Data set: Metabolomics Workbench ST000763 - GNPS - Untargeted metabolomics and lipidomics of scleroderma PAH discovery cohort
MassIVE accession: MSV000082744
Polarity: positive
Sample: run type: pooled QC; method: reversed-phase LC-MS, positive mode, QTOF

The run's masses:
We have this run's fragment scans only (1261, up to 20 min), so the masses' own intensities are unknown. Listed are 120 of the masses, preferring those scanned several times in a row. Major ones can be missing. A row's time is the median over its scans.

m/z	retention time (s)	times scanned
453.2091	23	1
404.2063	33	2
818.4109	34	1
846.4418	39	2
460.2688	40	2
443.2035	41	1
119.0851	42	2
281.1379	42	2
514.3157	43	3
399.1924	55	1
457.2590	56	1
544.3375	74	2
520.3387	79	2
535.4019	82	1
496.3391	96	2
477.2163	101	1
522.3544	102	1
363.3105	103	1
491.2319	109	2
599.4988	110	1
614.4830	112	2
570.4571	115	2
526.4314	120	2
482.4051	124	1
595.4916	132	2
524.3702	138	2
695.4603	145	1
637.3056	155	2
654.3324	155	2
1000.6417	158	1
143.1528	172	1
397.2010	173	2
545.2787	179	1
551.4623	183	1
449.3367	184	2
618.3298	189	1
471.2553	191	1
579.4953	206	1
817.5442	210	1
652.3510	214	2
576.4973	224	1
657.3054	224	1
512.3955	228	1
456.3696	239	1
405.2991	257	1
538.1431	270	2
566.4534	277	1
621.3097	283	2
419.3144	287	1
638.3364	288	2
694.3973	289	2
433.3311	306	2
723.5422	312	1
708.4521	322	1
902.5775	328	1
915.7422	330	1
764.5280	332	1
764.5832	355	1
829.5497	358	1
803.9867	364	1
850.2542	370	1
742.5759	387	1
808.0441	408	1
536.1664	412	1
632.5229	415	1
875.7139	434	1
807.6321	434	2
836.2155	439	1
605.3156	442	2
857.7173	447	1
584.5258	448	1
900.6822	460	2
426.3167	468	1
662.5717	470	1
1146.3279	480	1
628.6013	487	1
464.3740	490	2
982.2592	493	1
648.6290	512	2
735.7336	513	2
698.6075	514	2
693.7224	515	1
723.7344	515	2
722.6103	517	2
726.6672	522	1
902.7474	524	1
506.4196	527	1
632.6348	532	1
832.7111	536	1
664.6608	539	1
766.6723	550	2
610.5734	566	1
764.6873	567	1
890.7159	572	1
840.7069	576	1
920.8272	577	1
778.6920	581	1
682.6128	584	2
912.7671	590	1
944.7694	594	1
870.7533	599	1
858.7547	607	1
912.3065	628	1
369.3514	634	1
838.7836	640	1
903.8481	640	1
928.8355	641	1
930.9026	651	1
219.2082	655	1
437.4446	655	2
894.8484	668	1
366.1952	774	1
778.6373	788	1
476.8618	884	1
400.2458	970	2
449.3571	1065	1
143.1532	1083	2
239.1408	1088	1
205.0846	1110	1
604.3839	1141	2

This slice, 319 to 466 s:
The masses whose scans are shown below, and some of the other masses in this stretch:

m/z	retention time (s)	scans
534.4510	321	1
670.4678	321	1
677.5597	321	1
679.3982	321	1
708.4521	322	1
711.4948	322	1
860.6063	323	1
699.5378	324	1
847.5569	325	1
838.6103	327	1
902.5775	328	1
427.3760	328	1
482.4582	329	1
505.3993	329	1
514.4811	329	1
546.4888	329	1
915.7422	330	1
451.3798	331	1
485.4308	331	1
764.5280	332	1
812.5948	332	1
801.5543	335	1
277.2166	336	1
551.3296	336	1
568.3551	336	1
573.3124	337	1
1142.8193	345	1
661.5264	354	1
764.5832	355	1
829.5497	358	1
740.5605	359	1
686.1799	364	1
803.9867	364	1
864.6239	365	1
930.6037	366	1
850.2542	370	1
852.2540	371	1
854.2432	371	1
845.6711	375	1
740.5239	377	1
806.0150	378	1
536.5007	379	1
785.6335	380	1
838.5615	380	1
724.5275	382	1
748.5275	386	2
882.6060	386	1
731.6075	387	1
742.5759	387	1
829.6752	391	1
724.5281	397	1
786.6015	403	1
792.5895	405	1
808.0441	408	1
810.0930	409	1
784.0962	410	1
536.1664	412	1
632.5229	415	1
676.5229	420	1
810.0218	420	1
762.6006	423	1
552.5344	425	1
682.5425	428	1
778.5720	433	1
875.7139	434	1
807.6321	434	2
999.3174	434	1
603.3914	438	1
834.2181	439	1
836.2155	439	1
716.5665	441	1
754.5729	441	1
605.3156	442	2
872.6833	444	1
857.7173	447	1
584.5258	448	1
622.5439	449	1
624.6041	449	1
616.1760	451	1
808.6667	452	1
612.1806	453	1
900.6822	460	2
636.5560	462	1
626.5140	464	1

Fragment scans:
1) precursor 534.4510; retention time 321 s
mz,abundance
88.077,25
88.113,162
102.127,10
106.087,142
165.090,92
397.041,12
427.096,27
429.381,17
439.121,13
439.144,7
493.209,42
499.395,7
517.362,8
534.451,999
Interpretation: Small ions: 106.087 C4H12NO2+, 88.113 C5H14N+.

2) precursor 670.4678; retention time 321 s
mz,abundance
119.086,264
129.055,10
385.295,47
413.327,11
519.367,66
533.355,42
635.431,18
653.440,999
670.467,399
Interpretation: Best ion formula, uncertain: C40H64NO7+.
Peaks: 119.086 C9H11+; 385.295 C22H41O5+; 519.367 C31H51O6+; 653.440 C40H61O7+ (NH3 lost); 670.467 C40H64NO7+ (precursor)

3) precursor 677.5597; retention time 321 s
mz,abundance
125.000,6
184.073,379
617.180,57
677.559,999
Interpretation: Likely formula C37H77N2O6P ([M+H]+, ion C37H78N2O6P+). Class: Sphingolipids.
Peaks: 184.073 C5H15NO4P+; 677.559 C37H78N2O6P+ (precursor)

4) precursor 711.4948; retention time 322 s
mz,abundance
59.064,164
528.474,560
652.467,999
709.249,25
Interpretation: Best ion formula, uncertain: C42H67N2O7+. Another ion of the same compound would help confirm this.
Peaks: 652.467 C41H64O6+•

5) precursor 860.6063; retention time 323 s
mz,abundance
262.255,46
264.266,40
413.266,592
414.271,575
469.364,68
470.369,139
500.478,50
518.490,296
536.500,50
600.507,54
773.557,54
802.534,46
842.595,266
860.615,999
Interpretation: Composition C46H86NO13+; not identified further. This scan alone may not settle the call.

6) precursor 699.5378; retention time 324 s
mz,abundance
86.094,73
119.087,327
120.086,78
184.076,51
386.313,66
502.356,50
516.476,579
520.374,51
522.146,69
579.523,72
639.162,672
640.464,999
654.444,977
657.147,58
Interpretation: Appears at about the same time as scan 3, and together they fit one molecule, C37H77N2O6P, as [M+H]+ there and [M+Na]+ here. So this ion is probably C37H77N2NaO6P+.

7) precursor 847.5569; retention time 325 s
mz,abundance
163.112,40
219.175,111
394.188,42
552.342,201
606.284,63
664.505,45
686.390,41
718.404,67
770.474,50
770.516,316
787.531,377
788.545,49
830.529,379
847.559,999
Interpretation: Neutral losses: NH3 to 830.529. Small ions: 163.112 C11H15O+.

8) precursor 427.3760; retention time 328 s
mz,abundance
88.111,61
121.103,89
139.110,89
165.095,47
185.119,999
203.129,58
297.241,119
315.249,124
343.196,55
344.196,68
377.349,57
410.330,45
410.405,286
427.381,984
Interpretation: Composition C26H51O4+; not identified further. This scan alone may not settle the call.

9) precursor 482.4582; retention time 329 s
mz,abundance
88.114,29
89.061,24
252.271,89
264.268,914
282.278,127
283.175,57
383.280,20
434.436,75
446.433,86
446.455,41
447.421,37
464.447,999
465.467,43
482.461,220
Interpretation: [M+H]+ of Cer 18:1;O2/12:0, C30H59NO3 (rule-based lipid annotation). Double-bond positions are not determined.
Peaks: 264.268 C18H34N+; 282.278 C18H36NO+; 434.436 C29H56NO+ (CH4O2 lost); 464.447 C30H58NO2+ (H2O lost); 482.461 C30H60NO3+ (precursor)

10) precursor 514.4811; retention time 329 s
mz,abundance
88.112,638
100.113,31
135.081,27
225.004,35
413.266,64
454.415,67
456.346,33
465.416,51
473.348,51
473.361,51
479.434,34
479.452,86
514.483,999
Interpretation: Small ions: 88.112 C5H14N+. Ranked ion formulas (unconfirmed): C31H64NO4+, score 0.49.

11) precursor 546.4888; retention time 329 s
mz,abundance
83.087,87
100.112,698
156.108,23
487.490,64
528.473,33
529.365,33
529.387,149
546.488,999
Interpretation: Small ions: 100.112 C6H14N+. Ranked ion formulas (unconfirmed): C35H64NO3+, score 0.45.

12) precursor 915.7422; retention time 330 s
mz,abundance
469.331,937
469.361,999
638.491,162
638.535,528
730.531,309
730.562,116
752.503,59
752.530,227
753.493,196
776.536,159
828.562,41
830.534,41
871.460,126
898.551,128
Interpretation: Best ion formula, uncertain: C58H100NaO6+. This scan alone may not settle the call.

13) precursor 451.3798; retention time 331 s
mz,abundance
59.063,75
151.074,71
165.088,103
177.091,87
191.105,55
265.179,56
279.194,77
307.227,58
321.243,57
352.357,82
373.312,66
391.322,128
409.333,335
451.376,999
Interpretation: Best ion formula, uncertain: C28H51O4+. This scan alone may not settle the call.
Peaks: 177.091 C11H13O2+; 265.179 C16H25O3+; 279.194 C17H27O3+; 307.227 C19H31O3+; 321.243 C20H33O3+; 373.312 C25H41O2+; 391.322 C25H43O3+ (C3H8O lost); 409.333 C25H45O4+ (C3H6 lost); 451.376 C28H51O4+ (precursor)

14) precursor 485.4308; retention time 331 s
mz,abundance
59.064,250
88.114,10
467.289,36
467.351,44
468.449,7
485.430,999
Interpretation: Composition C28H57N2O4+; not identified further. Another ion of the same compound would help confirm this.

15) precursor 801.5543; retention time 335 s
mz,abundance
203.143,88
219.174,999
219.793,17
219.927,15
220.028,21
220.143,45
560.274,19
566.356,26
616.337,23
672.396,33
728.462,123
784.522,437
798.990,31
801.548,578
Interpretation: Tentatively Irganox 3114, CC(C)(C)c1cc(Cn2c(=O)n(Cc3cc(C(C)(C)C)c(O)c(C(C)(C)C)c3)c(=O)n(Cc3cc(C(C)(C)C)c(O)c(C(C)(C)C)c3)c2=O)cc(C(C)(C)C)c1O (C48H69N3O6, [M+NH4]+). Class: Benzene and substituted derivatives.
Peaks: 203.143 C14H19O+; 728.462 C44H62N3O6+ (C4H11N lost); 784.522 C48H70N3O6+ (NH3 lost); 801.548 C48H73N4O6+ (precursor)
Ranked candidates for C48H69N3O6 [M+NH4]+: 0.66 Irganox 3114, CC(C)(C)c1cc(Cn2c(=O)n(Cc3cc(C(C)(C)C)c(O)c(C(C)(C)C)c3)c(=O)n(Cc3cc(C(C)(C)C)c(O)c(C(C)(C)C)c3)c2=O)cc(C(C)(C)C)c1O; 0.34 none of these

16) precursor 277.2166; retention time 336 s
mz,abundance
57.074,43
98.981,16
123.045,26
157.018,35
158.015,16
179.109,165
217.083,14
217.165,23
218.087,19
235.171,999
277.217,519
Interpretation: Neutral losses: C3H6 to 235.171. Ranked ion formulas (unconfirmed): C18H29O2+, score 0.46.

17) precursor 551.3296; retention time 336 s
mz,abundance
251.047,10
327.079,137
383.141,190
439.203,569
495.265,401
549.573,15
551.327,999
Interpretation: Tentatively bis(2,4-ditert-butylphenyl) phenyl phosphate, CC(C)(C)c1ccc(OP(=O)(Oc2ccccc2)Oc2ccc(C(C)(C)C)cc2C(C)(C)C)c(C(C)(C)C)c1 (C34H47O4P, [M+H]+). Class: Organic phosphoric acids and derivatives.
Peaks: 327.079 C18H16O4P+; 383.141 C22H24O4P+; 439.203 C26H32O4P+; 495.265 C30H40O4P+ (C4H8 lost); 551.327 C34H48O4P+ (precursor)
Ranked candidates for C34H47O4P [M+H]+: 0.55 bis(2,4-ditert-butylphenyl) phenyl phosphate, CC(C)(C)c1ccc(OP(=O)(Oc2ccccc2)Oc2ccc(C(C)(C)C)cc2C(C)(C)C)c(C(C)(C)C)c1; 0.45 none of these

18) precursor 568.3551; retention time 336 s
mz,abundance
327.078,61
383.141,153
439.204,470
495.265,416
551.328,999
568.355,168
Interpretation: Appears at about the same time as scan 17, and the two masses fit one molecule, C34H47O4P, as [M+H]+ there and [M+NH4]+ here. So this ion is probably C34H51NO4P+.
Peaks: 327.078 C18H16O4P+; 383.141 C22H24O4P+; 439.204 C26H32O4P+; 495.265 C30H40O4P+ (C4H11N lost); 551.328 C34H48O4P+ (NH3 lost); 568.355 C34H51NO4P+ (precursor)
Ranked candidates for C34H47O4P [M+NH4]+: 0.22 bis(2,4-ditert-butylphenyl) phenyl phosphate, CC(C)(C)c1ccc(OP(=O)(Oc2ccccc2)Oc2ccc(C(C)(C)C)cc2C(C)(C)C)c(C(C)(C)C)c1; 0.12 CC(C)(C)c1ccc(OP(=O)(Oc2ccc(C(C)(C)C)cc2)Oc2ccc(C(C)(C)C)cc2C(C)(C)C)cc1 (in silico); 0.66 none of these

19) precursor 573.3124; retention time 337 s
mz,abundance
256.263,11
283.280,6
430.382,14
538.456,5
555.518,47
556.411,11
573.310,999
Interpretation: Appears at about the same time as scan 17, and the two masses fit one molecule, C34H47O4P, as [M+H]+ there and [M+Na]+ here. So this ion is probably C34H47NaO4P+.

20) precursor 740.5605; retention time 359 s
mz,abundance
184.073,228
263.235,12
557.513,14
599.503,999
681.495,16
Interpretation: Composition C42H79NO7P+; not identified further.
Peaks: 184.073 C5H15NO4P+; 599.503 C39H67O4+

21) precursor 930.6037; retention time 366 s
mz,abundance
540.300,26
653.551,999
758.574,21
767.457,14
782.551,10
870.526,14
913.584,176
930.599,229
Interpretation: PI 40:5, C49H85O13P, [M+NH4]+; phosphatidylinositol by its class-specific fragments. Only the total of carbons and double bonds is known.
Peaks: 913.584 C49H86O13P+ (NH3 lost); 930.599 C49H89NO13P+ (precursor)

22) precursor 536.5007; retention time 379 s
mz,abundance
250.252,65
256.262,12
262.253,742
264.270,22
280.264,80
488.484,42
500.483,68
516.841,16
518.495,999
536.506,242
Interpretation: Likely formula C34H65NO3 ([M+H]+, ion C34H66NO3+). Class: Sphingolipids.
Peaks: 250.252 C17H32N+; 262.253 C18H32N+; 280.264 C18H34NO+; 488.484 C33H62NO+ (CH4O2 lost); 500.483 C34H62NO+ (2 H2O lost); 518.495 C34H64NO2+ (H2O lost); 536.506 C34H66NO3+ (precursor)

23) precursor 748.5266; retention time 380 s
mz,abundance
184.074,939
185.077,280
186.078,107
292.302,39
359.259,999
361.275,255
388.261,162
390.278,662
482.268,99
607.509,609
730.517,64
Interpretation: Composition C43H75NO7P+; not identified further. Class: Glycerophospholipids.
Peaks: 184.074 C5H15NO4P+; 359.259 C23H35O3+; 361.275 C23H37O3+; 388.261 C20H39NO4P+; 482.268 C25H41NO6P+; 607.509 C41H67O3+; 730.517 C43H73NO6P+ (H2O lost)

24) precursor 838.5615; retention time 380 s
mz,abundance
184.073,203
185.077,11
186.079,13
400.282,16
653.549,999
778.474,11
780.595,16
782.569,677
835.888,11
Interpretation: Fragments are those of a phosphatidylserine. Mass fits PS 40:5, C46H80NO10P, as [M+H]+. Sum composition; the individual chains are not resolved.
Peaks: 782.569 C44H81NO8P+ (C2O2 lost)

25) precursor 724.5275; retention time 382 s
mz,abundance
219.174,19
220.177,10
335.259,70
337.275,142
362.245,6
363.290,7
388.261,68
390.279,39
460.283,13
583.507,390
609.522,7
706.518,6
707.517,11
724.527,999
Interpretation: Likely formula C41H74NO7P ([M+H]+, ion C41H75NO7P+). Class: Glycerophospholipids.
Peaks: 219.174 C15H23O+; 335.259 C21H35O3+; 337.275 C21H37O3+; 388.261 C20H39NO4P+; 583.507 C39H67O3+; 724.527 C41H75NO7P+ (precursor)

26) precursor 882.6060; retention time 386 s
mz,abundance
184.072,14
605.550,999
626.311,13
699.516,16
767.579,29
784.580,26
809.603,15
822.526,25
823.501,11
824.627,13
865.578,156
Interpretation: Level 3: PI 36:1 | C45H85O13P | [M+NH4]+.
Peaks: 605.550 C39H73O4+; 865.578 C45H86O13P+ (NH3 lost)

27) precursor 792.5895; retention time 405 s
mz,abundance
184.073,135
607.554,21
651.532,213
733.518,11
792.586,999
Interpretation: Likely formula C46H82NO7P ([M+H]+, ion C46H83NO7P+). Class: Glycerophospholipids.
Peaks: 184.073 C5H15NO4P+; 733.518 C43H74O7P+ (C3H9N lost); 792.586 C46H83NO7P+ (precursor)

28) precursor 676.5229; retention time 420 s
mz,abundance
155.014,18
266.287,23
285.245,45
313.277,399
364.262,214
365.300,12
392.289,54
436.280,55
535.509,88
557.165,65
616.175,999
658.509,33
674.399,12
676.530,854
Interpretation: Best ion formula, uncertain: C37H75NO7P+. This scan alone may not settle the call.

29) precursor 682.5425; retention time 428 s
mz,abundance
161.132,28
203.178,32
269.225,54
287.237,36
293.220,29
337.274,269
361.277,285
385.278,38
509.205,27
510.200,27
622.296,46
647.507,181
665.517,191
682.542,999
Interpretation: Composition C43H72NO5+; not identified further. Class: Glycerolipids.
Peaks: 287.237 C20H31O+; 337.274 C21H37O3+; 361.277 C26H35N+•; 647.507 C43H67O4+ (H2O + NH3 lost); 665.517 C43H69O5+ (NH3 lost); 682.542 C43H72NO5+ (precursor)

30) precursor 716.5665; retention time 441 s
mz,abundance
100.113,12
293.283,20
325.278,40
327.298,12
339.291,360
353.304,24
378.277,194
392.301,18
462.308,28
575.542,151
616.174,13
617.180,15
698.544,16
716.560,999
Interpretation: Ranked ion formulas (unconfirmed): C40H78NO9+, score 0.64. If right, neutral C40H77NO9, [M+H]+. Under C40H78NO9+: fragments: 575.542 C38H71O3+, 462.308 C23H44NO8+, 392.301 C20H42NO6+, 353.304 C22H41O3+, 339.291 C21H39O3+, 293.283 C20H37O+.

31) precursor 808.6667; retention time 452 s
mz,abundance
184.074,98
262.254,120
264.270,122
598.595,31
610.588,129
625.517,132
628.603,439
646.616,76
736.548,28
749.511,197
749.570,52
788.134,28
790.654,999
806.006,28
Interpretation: Likely formula C48H89NO8 ([M+H]+, ion C48H90NO8+). Class: Sphingolipids.
Peaks: 262.254 C18H32N+; 264.270 C18H34N+; 628.603 C42H78NO2+; 646.616 C42H80NO3+; 790.654 C48H88NO7+ (H2O lost)

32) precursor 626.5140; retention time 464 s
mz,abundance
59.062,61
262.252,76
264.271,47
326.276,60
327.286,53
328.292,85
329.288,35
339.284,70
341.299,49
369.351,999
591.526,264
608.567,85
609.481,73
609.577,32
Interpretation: Best ion formula, uncertain: C40H68NO4+.
Peaks: 262.252 C18H32N+; 369.351 C27H45+

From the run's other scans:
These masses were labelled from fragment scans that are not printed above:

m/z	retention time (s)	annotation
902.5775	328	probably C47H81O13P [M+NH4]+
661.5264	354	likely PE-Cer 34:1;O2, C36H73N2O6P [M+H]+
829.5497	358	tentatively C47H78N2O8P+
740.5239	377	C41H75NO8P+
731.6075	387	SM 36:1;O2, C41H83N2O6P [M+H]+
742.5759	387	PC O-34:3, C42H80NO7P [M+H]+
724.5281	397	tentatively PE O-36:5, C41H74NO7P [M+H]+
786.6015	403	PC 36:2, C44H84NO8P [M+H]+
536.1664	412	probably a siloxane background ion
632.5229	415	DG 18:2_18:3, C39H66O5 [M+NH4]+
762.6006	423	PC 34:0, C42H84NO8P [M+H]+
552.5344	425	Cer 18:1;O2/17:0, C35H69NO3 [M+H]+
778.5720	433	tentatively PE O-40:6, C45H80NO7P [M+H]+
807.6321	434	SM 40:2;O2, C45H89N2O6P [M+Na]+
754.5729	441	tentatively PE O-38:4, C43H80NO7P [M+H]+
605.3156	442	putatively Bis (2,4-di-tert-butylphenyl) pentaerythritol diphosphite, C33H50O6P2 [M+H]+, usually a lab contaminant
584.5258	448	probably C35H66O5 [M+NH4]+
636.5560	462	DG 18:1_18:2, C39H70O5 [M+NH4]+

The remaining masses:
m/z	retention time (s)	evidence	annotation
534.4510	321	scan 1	unassigned
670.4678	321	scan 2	tentatively C40H64NO7+
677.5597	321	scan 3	probably C37H77N2O6P [M+H]+
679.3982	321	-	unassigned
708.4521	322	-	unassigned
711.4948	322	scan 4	tentatively C42H67N2O7+
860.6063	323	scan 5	probably C46H86NO13+
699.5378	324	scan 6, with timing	probably [M+Na]+ of the molecule that gives 677.5597 (C37H77N2O6P)
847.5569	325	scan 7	unassigned
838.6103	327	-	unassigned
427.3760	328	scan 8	probably C26H51O4+
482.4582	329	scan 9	Cer 18:1;O2/12:0, C30H59NO3 [M+H]+
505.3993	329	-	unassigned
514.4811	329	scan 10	unassigned
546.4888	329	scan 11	unassigned
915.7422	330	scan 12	tentatively C58H100NaO6+
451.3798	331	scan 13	tentatively C28H51O4+
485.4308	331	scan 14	probably C28H57N2O4+
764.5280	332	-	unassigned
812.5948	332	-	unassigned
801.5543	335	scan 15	tentatively Irganox 3114, C48H69N3O6 [M+NH4]+, usually a lab contaminant
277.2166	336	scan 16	unassigned
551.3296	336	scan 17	tentatively bis(2,4-ditert-butylphenyl) phenyl phosphate, C34H47O4P [M+H]+, usually a lab contaminant
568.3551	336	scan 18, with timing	probably [M+NH4]+ of the molecule that gives 551.3296 (tentatively bis(2,4-ditert-butylphenyl) phenyl phosphate), usually a lab contaminant
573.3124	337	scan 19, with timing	probably [M+Na]+ of the molecule that gives 551.3296 (tentatively bis(2,4-ditert-butylphenyl) phenyl phosphate), usually a lab contaminant
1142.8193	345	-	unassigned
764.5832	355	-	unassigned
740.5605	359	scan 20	C42H79NO7P+
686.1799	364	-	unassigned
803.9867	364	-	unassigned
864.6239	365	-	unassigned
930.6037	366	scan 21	PI 40:5, C49H85O13P [M+NH4]+
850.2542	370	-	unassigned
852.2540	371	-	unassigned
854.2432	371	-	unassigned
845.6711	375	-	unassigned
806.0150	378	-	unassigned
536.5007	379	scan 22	probably C34H65NO3 [M+H]+
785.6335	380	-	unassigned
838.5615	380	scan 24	PS 40:5, C46H80NO10P [M+H]+
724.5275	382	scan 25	probably C41H74NO7P [M+H]+
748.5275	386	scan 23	C43H75NO7P+
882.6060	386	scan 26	PI 36:1, C45H85O13P [M+NH4]+
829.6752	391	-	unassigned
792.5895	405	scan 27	probably C46H82NO7P [M+H]+
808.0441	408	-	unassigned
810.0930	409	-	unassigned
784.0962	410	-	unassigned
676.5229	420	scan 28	tentatively C37H75NO7P+
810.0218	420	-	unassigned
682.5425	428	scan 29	C43H72NO5+
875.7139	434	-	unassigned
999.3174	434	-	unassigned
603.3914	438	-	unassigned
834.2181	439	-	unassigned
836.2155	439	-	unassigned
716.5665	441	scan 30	unassigned
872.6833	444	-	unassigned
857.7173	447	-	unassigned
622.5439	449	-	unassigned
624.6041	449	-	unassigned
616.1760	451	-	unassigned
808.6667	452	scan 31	probably C48H89NO8 [M+H]+
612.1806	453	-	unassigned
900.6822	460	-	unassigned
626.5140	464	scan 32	tentatively C40H68NO4+

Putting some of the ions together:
- At 321 s, 2 masses probably come from one molecule, C37H77N2O6P: 677.5597 [M+H]+ and 699.5378 [M+Na]+.
- At 336 s, 3 masses probably come from one molecule, tentatively bis(2,4-ditert-butylphenyl) phenyl phosphate (C34H47O4P), usually a lab contaminant: 551.3296 [M+H]+, 573.3124 [M+Na]+ and 568.3551 [M+NH4]+.